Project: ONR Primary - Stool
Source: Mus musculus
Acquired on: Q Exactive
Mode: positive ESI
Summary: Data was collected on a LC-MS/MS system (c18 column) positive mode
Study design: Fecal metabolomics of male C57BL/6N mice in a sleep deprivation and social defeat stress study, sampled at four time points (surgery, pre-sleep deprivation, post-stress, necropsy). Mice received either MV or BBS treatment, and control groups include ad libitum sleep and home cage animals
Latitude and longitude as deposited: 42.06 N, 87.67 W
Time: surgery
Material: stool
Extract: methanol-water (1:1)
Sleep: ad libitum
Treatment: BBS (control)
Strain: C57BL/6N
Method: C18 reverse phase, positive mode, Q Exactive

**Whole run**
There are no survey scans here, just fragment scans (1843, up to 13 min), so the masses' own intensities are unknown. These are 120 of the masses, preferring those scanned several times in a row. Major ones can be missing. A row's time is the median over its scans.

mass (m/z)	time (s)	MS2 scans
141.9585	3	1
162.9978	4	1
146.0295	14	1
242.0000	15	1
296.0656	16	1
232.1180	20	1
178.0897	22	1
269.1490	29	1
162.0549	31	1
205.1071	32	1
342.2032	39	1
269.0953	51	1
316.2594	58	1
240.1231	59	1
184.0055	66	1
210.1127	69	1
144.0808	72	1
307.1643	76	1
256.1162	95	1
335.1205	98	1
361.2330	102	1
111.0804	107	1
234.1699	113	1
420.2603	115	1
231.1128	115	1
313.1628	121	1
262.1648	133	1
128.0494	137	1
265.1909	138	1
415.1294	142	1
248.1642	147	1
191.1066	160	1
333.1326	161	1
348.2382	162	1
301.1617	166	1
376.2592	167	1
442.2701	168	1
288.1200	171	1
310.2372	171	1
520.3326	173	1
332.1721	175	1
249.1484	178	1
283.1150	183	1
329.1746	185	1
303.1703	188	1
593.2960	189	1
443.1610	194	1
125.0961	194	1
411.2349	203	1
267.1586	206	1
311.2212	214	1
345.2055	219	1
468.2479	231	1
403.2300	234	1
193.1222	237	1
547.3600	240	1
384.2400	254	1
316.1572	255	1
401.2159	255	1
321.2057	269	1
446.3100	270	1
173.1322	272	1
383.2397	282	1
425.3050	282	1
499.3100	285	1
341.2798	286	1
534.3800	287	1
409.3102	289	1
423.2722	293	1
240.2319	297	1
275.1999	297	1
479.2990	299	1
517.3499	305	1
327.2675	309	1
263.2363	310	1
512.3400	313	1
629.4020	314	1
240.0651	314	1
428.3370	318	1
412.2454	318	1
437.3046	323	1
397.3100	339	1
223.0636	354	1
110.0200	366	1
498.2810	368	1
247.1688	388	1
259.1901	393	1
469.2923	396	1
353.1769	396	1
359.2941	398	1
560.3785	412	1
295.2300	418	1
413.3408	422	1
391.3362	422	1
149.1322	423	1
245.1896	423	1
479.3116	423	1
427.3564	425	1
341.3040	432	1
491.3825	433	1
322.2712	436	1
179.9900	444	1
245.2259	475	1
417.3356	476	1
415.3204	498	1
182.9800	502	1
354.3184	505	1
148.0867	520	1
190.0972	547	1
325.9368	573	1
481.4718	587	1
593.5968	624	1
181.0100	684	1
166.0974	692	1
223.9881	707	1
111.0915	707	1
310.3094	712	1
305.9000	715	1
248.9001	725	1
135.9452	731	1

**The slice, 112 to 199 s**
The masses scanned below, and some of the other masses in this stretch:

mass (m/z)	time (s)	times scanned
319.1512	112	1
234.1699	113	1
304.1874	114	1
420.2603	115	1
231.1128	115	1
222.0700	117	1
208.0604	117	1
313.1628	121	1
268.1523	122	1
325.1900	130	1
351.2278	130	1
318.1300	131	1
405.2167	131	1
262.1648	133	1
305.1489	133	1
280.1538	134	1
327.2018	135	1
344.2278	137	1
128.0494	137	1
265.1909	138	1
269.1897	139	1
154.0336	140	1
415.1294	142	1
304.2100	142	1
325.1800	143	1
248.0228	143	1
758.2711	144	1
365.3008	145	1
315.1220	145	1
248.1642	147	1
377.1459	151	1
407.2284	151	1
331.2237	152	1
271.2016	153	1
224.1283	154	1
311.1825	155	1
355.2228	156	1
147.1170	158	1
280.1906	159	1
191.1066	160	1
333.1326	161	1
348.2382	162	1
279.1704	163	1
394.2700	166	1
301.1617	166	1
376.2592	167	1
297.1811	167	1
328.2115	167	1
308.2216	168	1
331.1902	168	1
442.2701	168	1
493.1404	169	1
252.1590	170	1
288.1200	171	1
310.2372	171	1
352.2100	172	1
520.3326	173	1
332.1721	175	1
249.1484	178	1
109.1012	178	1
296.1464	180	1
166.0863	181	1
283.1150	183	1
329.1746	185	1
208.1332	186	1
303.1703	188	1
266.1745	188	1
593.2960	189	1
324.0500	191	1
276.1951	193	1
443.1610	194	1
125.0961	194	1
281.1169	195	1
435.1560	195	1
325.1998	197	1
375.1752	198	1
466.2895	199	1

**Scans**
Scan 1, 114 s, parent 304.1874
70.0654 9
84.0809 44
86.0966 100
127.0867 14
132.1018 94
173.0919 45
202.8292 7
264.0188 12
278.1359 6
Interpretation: Best ion formula, uncertain: C13H26N3O5+.
Peaks: m/z 70.0654 C4H8N+; m/z 84.0809 C5H10N+; m/z 86.0966 C5H12N+; m/z 127.0867 C6H11N2O+; m/z 132.1018 C6H14NO2+; m/z 173.0919 C7H13N2O3+

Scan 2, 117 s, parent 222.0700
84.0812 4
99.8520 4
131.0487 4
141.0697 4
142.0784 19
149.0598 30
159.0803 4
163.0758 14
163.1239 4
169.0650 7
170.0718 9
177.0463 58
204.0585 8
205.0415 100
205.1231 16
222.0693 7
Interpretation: Ion formula C12H13ClNO+; adduct and structure open.
Peaks: m/z 142.0784 C11H10+•; m/z 159.0803 C11H11O+ (CH2ClN lost); m/z 177.0463 C11H10Cl+ (CH3NO lost); m/z 205.0415 C12H10ClO+ (NH3 lost); m/z 222.0693 C12H13ClNO+ (precursor)

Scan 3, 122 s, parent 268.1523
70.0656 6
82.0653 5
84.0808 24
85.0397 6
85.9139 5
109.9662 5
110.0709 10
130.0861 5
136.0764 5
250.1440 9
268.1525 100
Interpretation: Ion formula C12H23NNaO4+; adduct and structure open. Another ion of the same compound would help confirm this.
Peaks: m/z 70.0656 C4H8N+; m/z 82.0653 C5H8N+; m/z 84.0808 C5H10N+; m/z 130.0861 C6H12NO2+; m/z 136.0764 C8H10NO+; m/z 268.1525 C12H23NNaO4+ (precursor)

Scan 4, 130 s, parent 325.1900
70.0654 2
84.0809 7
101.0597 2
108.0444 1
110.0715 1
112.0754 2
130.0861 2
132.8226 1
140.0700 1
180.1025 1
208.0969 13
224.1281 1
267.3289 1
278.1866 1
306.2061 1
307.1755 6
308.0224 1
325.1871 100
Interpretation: Small ions: 130.0861 C6H12NO2+, 108.0444 C6H6NO+, 101.0597 C5H9O2+, 84.0809 C5H10N+, 70.0654 C4H8N+.

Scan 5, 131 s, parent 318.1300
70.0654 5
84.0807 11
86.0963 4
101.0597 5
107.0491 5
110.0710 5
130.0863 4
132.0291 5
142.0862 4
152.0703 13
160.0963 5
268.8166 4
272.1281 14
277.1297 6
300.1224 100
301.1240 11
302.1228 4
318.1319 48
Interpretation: Small ions: 152.0703 C8H10NO2+, 107.0491 C7H7O+, 84.0807 C5H10N+, 70.0654 C4H8N+.

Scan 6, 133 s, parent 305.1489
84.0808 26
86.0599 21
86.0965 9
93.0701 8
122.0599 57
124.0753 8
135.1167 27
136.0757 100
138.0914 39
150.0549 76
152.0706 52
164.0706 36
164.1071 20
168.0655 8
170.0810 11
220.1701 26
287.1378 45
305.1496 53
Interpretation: Ion C16H21N2O4+, likely [M+H]+ of C16H20N2O4; structure open.
Peaks: m/z 84.0808 C5H10N+; m/z 86.0599 C4H8NO+; m/z 86.0965 C5H12N+; m/z 93.0701 C7H9+; m/z 122.0599 C7H8NO+; m/z 124.0753 C7H10NO+; m/z 135.1167 C10H15+; m/z 136.0757 C8H10NO+; m/z 138.0914 C8H12NO+; m/z 150.0549 C8H8NO2+; m/z 152.0706 C8H10NO2+; m/z 164.0706 C9H10NO2+; m/z 164.1071 C10H14NO+; m/z 168.0655 C8H10NO3+; m/z 170.0810 C8H12NO3+; m/z 287.1378 C16H19N2O3+ (H2O lost); m/z 305.1496 C16H21N2O4+ (precursor)

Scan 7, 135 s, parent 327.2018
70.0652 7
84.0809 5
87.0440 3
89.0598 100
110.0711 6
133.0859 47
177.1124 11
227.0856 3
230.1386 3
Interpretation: heptaethylene glycol, OCCOCCOCCOCCOCCOCCOCCO; C14H30O8, [M+H]+. No standard was run. Class: Organooxygen compounds.
Peaks: m/z 89.0598 C4H9O2+ from *CCOCCO; m/z 133.0859 C6H13O3+ from *CCOCCOCCO; m/z 177.1124 C8H17O4+ from *CCOCCOCCOCCO
Candidates for C14H30O8 [M+H]+, with the chance of each: heptaethylene glycol, OCCOCCOCCOCCOCCOCCOCCO (0.95); none of these (0.05)

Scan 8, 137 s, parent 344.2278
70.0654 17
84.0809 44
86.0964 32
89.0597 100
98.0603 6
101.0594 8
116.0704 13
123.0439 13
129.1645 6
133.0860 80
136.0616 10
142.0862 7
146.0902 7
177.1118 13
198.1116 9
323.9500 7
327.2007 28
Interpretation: Comes out with scan 7, and the two masses fit one molecule, C14H30O8, as [M+H]+ there and [M+NH4]+ here. That would make the ion C14H34NO8+.
Peaks: m/z 89.0597 C4H9O2+; m/z 101.0594 C5H9O2+; m/z 123.0439 C7H7O2+; m/z 129.1645 C9H21+; m/z 133.0860 C6H13O3+; m/z 177.1118 C8H17O4+; m/z 327.2007 C14H31O8+ (NH3 lost)

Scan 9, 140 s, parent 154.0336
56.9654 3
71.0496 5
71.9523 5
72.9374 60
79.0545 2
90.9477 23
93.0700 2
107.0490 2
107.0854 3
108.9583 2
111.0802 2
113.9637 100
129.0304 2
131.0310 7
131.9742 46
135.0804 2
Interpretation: Reads as inorganic or metal-containing ion.

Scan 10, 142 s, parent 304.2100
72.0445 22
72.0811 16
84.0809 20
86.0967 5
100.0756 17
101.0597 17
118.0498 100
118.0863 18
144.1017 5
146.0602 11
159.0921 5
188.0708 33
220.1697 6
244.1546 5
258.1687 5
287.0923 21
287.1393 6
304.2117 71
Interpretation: Best ion formula, uncertain: C15H30NO5+.
Peaks: m/z 72.0445 C3H6NO+; m/z 72.0811 C4H10N+; m/z 84.0809 C5H10N+; m/z 86.0967 C5H12N+; m/z 100.0756 C5H10NO+; m/z 101.0597 C5H9O2+; m/z 118.0498 C4H8NO3+; m/z 118.0863 C5H12NO2+; m/z 144.1017 C7H14NO2+; m/z 146.0602 C9H8NO+; m/z 220.1697 C14H22NO+; m/z 244.1546 C12H22NO4+ (C3H8O lost); m/z 258.1687 C13H24NO4+ (C2H6O lost); m/z 304.2117 C15H30NO5+ (precursor)

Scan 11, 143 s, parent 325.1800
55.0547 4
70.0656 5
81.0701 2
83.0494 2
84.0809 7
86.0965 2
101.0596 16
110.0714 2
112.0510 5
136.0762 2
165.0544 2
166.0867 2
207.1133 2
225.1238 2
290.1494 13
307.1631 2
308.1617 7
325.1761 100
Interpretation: Small ions: 136.0762 C8H10NO+, 101.0596 C5H9O2+, 86.0965 C5H12N+, 84.0809 C5H10N+, 83.0494 C5H7O+, 81.0701 C6H9+, 70.0656 C4H8N+, 55.0547 C4H7+.

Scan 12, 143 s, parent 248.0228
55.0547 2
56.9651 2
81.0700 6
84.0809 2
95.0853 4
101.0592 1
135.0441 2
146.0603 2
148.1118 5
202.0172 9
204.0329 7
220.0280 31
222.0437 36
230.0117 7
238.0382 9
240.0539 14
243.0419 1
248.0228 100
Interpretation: Reads as calcium adduct ion (CaC10H10NO4+).

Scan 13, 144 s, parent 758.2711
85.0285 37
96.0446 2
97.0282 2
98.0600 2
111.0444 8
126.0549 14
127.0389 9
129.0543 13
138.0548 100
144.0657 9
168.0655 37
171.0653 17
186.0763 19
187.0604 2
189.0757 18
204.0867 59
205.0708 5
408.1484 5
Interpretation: Ion formula C30H48NO21+; adduct and structure open. Class: Organooxygen compounds.
Peaks: m/z 85.0285 C4H5O2+; m/z 111.0444 C6H7O2+; m/z 126.0549 C6H8NO2+; m/z 127.0389 C6H7O3+; m/z 129.0543 C6H9O3+; m/z 138.0548 C7H8NO2+; m/z 144.0657 C6H10NO3+; m/z 168.0655 C8H10NO3+; m/z 171.0653 C8H11O4+; m/z 186.0763 C8H12NO4+; m/z 189.0757 C8H13O5+; m/z 204.0867 C8H14NO5+; m/z 205.0708 C8H13O6+; m/z 408.1484 C16H26NO11+

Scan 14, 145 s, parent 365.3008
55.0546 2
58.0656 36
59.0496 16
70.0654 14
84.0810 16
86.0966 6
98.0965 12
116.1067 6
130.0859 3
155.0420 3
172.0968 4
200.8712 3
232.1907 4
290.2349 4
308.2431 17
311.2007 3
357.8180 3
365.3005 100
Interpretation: Best ion formula, uncertain: C18H41N2O5+.
Peaks: m/z 55.0546 C4H7+; m/z 58.0656 C3H8N+; m/z 59.0496 C3H7O+; m/z 70.0654 C4H8N+; m/z 84.0810 C5H10N+; m/z 86.0966 C5H12N+; m/z 98.0965 C6H12N+; m/z 116.1067 C6H14NO+; m/z 130.0859 C6H12NO2+; m/z 172.0968 C8H14NO3+; m/z 232.1907 C12H26NO3+; m/z 308.2431 C15H34NO5+ (C3H7N lost); m/z 365.3005 C18H41N2O5+ (precursor)

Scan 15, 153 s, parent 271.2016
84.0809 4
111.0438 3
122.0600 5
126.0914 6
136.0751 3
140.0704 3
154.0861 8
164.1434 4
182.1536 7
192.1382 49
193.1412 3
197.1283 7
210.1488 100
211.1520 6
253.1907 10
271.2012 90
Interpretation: Best ion formula, uncertain: C14H27N2O3+.
Peaks: m/z 84.0809 C5H10N+; m/z 122.0600 C7H8NO+; m/z 126.0914 C7H12NO+; m/z 154.0861 C8H12NO2+; m/z 182.1536 C11H20NO+ (C3H7NO2 lost); m/z 192.1382 C12H18NO+; m/z 197.1283 C10H17N2O2+ (C4H10O lost); m/z 210.1488 C12H20NO2+ (C2H7NO lost); m/z 253.1907 C14H25N2O2+ (H2O lost); m/z 271.2012 C14H27N2O3+ (precursor)

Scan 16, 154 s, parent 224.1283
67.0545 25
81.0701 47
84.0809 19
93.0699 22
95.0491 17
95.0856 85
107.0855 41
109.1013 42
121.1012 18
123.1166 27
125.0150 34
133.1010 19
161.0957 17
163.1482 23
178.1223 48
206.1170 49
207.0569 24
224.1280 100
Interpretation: Ion formula C12H18NO3+; adduct and structure open.
Peaks: m/z 67.0545 C5H7+; m/z 81.0701 C6H9+; m/z 84.0809 C5H10N+; m/z 93.0699 C7H9+; m/z 95.0491 C6H7O+; m/z 95.0856 C7H11+; m/z 107.0855 C8H11+; m/z 109.1013 C8H13+; m/z 121.1012 C9H13+; m/z 123.1166 C9H15+; m/z 133.1010 C10H13+ (C2H5NO3 lost); m/z 161.0957 C11H13O+ (CH5NO2 lost); m/z 178.1223 C11H16NO+ (CH2O2 lost); m/z 206.1170 C12H16NO2+ (H2O lost); m/z 224.1280 C12H18NO3+ (precursor)

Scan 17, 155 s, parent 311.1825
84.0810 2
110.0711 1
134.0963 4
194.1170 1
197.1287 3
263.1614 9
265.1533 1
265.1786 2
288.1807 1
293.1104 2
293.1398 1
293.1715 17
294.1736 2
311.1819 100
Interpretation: Formula only (level 4): C13H22N6O3, [M+H]+.
Peaks: m/z 84.0810 C5H10N+; m/z 110.0711 C5H8N3+; m/z 134.0963 C9H12N+; m/z 197.1287 C10H17N2O2+; m/z 263.1614 C12H19N6O+ (CH4O2 lost); m/z 293.1715 C13H21N6O2+ (H2O lost); m/z 311.1819 C13H23N6O3+ (precursor)

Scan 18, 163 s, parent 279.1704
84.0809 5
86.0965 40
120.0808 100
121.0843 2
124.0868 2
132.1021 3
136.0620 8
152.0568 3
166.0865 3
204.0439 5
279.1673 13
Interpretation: Neutral formula C15H22N2O3 ([M+H]+); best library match H-Phe-Leu-OH, SMILES CC(C)CC(NC(=O)C(N)Cc1ccccc1)C(=O)O. The spectrum does not separate it from Phenylalanylisoleucine (CCC(C)C(NC(=O)C(N)Cc1ccccc1)C(=O)O). Compound class: Organic acids and derivatives / Carboxylic acids and derivatives.
Peaks: m/z 84.0809 C5H10N+; m/z 86.0965 C5H12N+; m/z 120.0808 C8H10N+; m/z 132.1021 C6H14NO2+; m/z 279.1673 C15H23N2O3+ (precursor)

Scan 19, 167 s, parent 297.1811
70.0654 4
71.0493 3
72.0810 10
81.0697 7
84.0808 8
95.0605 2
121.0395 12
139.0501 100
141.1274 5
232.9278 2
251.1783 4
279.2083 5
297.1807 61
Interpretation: Best ion formula, uncertain: C15H25N2O4+. Another ion of the same compound would help confirm this.
Peaks: m/z 70.0654 C4H8N+; m/z 72.0810 C4H10N+; m/z 81.0697 C6H9+; m/z 84.0808 C5H10N+; m/z 121.0395 C6H5N2O+; m/z 139.0501 C6H7N2O2+; m/z 141.1274 C9H17O+; m/z 297.1807 C15H25N2O4+ (precursor)

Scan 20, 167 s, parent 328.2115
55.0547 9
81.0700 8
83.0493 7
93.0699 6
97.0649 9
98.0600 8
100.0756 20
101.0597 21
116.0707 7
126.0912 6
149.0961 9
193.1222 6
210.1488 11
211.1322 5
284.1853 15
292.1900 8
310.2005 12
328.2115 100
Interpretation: Ion formula C17H30NO5+; adduct and structure open.
Peaks: m/z 55.0547 C4H7+; m/z 81.0700 C6H9+; m/z 83.0493 C5H7O+; m/z 93.0699 C7H9+; m/z 97.0649 C6H9O+; m/z 98.0600 C5H8NO+; m/z 100.0756 C5H10NO+; m/z 101.0597 C5H9O2+; m/z 116.0707 C5H10NO2+; m/z 126.0912 C7H12NO+; m/z 149.0961 C10H13O+; m/z 193.1222 C12H17O2+; m/z 210.1488 C12H20NO2+; m/z 211.1322 C12H19O3+; m/z 284.1853 C15H26NO4+ (C2H4O lost); m/z 292.1900 C17H26NO3+ (2 H2O lost); m/z 310.2005 C17H28NO4+ (H2O lost); m/z 328.2115 C17H30NO5+ (precursor)

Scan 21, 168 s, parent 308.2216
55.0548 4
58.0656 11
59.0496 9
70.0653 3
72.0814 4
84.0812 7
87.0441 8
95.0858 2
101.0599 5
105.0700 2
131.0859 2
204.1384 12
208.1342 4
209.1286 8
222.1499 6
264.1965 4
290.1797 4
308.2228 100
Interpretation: Ion formula C18H30NO3+; adduct and structure open.
Peaks: m/z 55.0548 C4H7+; m/z 58.0656 C3H8N+; m/z 59.0496 C3H7O+; m/z 70.0653 C4H8N+; m/z 72.0814 C4H10N+; m/z 84.0812 C5H10N+; m/z 87.0441 C4H7O2+; m/z 95.0858 C7H11+; m/z 101.0599 C5H9O2+; m/z 105.0700 C8H9+; m/z 131.0859 C10H11+; m/z 204.1384 C13H18NO+; m/z 264.1965 C16H26NO2+ (C2H4O lost); m/z 308.2228 C18H30NO3+ (precursor)
Candidates for C18H31NO4 [M+H-H2O]+, with the chance of each: Bisoprolol, CC(C)NCC(O)COc1ccc(COCCOC(C)C)cc1 (0.11); none of these (0.89)

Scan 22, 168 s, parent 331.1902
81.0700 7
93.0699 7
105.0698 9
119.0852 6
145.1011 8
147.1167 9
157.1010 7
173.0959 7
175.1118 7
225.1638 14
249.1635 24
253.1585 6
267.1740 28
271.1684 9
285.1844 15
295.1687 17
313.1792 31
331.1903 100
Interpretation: Ion formula C20H27O4+; adduct and structure open.
Peaks: m/z 81.0700 C6H9+; m/z 93.0699 C7H9+; m/z 105.0698 C8H9+; m/z 119.0852 C9H11+; m/z 145.1011 C11H13+; m/z 147.1167 C11H15+; m/z 157.1010 C12H13+; m/z 173.0959 C12H13O+; m/z 175.1118 C12H15O+; m/z 225.1638 C17H21+; m/z 249.1635 C19H21+; m/z 253.1585 C18H21O+ (C2H6O3 lost); m/z 267.1740 C19H23O+ (CH2O2 + H2O lost); m/z 271.1684 C18H23O2+ (C2H4O2 lost); m/z 285.1844 C19H25O2+ (CH2O2 lost); m/z 295.1687 C20H23O2+ (2 H2O lost); m/z 313.1792 C20H25O3+ (H2O lost); m/z 331.1903 C20H27O4+ (precursor)

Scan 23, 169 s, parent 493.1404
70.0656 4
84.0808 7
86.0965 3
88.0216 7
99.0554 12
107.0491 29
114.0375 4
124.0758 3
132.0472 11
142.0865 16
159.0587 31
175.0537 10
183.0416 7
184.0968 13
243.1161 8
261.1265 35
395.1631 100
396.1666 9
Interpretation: Ion C19H30N2O9PS+, likely [M+H]+ of C19H29N2O9PS; structure open. Class: Carboxylic acids and derivatives.
Peaks: m/z 84.0808 C5H10N+; m/z 88.0216 C3H6NS+; m/z 99.0554 C4H7N2O+; m/z 107.0491 C7H7O+; m/z 132.0472 C5H10NOS+; m/z 142.0865 C7H12NO2+; m/z 159.0587 C6H11N2OS+; m/z 183.0416 C5H12O5P+; m/z 184.0968 C9H14NO3+; m/z 395.1631 C19H27N2O5S+ (H3PO4 lost)
Candidates for C19H29N2O9PS [M+H]+, with the chance of each: CC(C)(COP(=O)(O)O)C(O)C(=O)NCCC(=O)NCCSC(=O)Cc1ccc(O)cc1 (in silico) (0.19); none of these (0.81)

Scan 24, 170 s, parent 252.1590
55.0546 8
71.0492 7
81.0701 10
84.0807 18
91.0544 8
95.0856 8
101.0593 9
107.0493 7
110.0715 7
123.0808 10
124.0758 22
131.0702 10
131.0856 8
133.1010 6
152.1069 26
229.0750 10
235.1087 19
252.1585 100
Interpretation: Best ion formula, uncertain: C14H22NO3+.
Peaks: m/z 55.0546 C4H7+; m/z 71.0492 C4H7O+; m/z 81.0701 C6H9+; m/z 84.0807 C5H10N+; m/z 91.0544 C7H7+; m/z 95.0856 C7H11+; m/z 101.0593 C5H9O2+; m/z 107.0493 C7H7O+; m/z 123.0808 C8H11O+; m/z 124.0758 C7H10NO+; m/z 131.0702 C6H11O3+; m/z 131.0856 C10H11+; m/z 133.1010 C10H13+; m/z 152.1069 C9H14NO+; m/z 252.1585 C14H22NO3+ (precursor)

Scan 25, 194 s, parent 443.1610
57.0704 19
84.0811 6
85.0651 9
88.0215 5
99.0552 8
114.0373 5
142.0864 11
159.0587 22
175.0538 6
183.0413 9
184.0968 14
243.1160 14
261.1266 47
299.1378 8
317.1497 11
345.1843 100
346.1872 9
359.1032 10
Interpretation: Ion C16H32N2O8PS+, likely [M+H]+ of C16H31N2O8PS; structure open. Class: Carboxylic acids and derivatives.
Peaks: m/z 57.0704 C4H9+; m/z 84.0811 C5H10N+; m/z 85.0651 C5H9O+; m/z 88.0215 C3H6NS+; m/z 99.0552 C4H7N2O+; m/z 114.0373 C5H8NS+; m/z 142.0864 C7H12NO2+; m/z 159.0587 C6H11N2OS+; m/z 183.0413 C5H12O5P+; m/z 184.0968 C9H14NO3+; m/z 243.1160 C11H19N2O2S+; m/z 261.1266 C11H21N2O3S+; m/z 299.1378 C10H24N2O6P+; m/z 317.1497 C15H26O5P+; m/z 345.1843 C16H29N2O4S+ (H3PO4 lost); m/z 359.1032 C11H24N2O7PS+ (C5H8O lost)

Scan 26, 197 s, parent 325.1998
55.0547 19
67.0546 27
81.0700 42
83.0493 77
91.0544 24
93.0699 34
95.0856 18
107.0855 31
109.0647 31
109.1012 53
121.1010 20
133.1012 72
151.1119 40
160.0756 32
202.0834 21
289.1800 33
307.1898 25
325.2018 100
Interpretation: Level 4: C18H29O5+.
Peaks: m/z 55.0547 C4H7+; m/z 67.0546 C5H7+; m/z 81.0700 C6H9+; m/z 83.0493 C5H7O+; m/z 91.0544 C7H7+; m/z 93.0699 C7H9+; m/z 95.0856 C7H11+; m/z 107.0855 C8H11+; m/z 109.0647 C7H9O+; m/z 109.1012 C8H13+; m/z 121.1010 C9H13+; m/z 133.1012 C10H13+; m/z 151.1119 C10H15O+; m/z 289.1800 C18H25O3+ (2 H2O lost); m/z 307.1898 C18H27O4+ (H2O lost); m/z 325.2018 C18H29O5+ (precursor)

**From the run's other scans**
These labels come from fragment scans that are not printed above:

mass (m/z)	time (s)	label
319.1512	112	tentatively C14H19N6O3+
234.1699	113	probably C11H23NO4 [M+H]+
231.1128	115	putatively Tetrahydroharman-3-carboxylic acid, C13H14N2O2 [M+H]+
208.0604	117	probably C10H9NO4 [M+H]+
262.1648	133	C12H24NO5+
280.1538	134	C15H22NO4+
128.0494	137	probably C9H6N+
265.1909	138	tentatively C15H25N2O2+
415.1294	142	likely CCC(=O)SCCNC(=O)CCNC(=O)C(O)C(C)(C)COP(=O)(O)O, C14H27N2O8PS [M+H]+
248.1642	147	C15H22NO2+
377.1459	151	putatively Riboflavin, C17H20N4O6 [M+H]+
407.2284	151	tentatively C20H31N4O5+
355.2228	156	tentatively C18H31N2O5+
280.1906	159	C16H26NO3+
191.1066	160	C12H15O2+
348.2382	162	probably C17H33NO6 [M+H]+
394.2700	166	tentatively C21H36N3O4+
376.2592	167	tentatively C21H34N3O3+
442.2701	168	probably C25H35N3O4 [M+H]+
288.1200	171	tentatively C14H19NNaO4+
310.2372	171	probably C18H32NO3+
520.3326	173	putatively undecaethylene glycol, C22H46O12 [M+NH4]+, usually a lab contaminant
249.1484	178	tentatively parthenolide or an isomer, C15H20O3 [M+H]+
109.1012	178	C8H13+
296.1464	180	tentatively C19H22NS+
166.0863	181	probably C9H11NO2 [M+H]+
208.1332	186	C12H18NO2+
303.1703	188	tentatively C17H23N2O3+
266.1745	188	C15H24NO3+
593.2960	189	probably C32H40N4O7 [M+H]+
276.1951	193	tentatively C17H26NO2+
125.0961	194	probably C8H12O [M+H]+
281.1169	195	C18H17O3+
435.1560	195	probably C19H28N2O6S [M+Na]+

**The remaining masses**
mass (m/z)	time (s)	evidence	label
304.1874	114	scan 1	tentatively C13H26N3O5+
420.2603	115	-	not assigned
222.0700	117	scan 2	C12H13ClNO+
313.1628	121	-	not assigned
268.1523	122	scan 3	probably C12H23NNaO4+
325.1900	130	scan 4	not assigned
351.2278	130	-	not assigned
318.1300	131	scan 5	not assigned
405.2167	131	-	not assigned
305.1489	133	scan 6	probably C16H20N2O4 [M+H]+
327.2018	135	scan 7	heptaethylene glycol, C14H30O8 [M+H]+, usually a lab contaminant
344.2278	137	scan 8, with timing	probably [M+NH4]+ of the molecule that gives 327.2018 (heptaethylene glycol), usually a lab contaminant
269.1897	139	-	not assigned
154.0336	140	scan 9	probably an inorganic or metal-containing ion
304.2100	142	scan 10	tentatively C15H30NO5+
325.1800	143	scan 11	not assigned
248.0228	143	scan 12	probably a calcium adduct ion
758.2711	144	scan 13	C30H48NO21+
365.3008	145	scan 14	tentatively C18H41N2O5+
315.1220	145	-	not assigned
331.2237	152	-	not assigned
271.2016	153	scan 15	tentatively C14H27N2O3+
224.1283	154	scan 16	C12H18NO3+
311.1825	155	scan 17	probably C13H22N6O3 [M+H]+
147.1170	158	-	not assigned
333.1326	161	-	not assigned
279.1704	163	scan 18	putatively H-Phe-Leu-OH or an isomer, C15H22N2O3 [M+H]+
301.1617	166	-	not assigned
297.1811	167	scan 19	tentatively C15H25N2O4+
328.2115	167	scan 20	C17H30NO5+
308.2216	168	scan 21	C18H30NO3+
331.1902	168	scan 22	C20H27O4+
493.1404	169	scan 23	probably C19H29N2O9PS [M+H]+
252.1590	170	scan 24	tentatively C14H22NO3+
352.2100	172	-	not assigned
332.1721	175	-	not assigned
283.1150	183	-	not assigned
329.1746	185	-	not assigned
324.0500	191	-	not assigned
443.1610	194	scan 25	probably C16H31N2O8PS [M+H]+
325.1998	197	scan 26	C18H29O5+
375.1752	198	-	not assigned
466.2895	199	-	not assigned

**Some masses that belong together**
- At 135 s, 2 masses probably come from one molecule, heptaethylene glycol (C14H30O8), usually a lab contaminant: 327.2018 [M+H]+ and 344.2278 [M+NH4]+.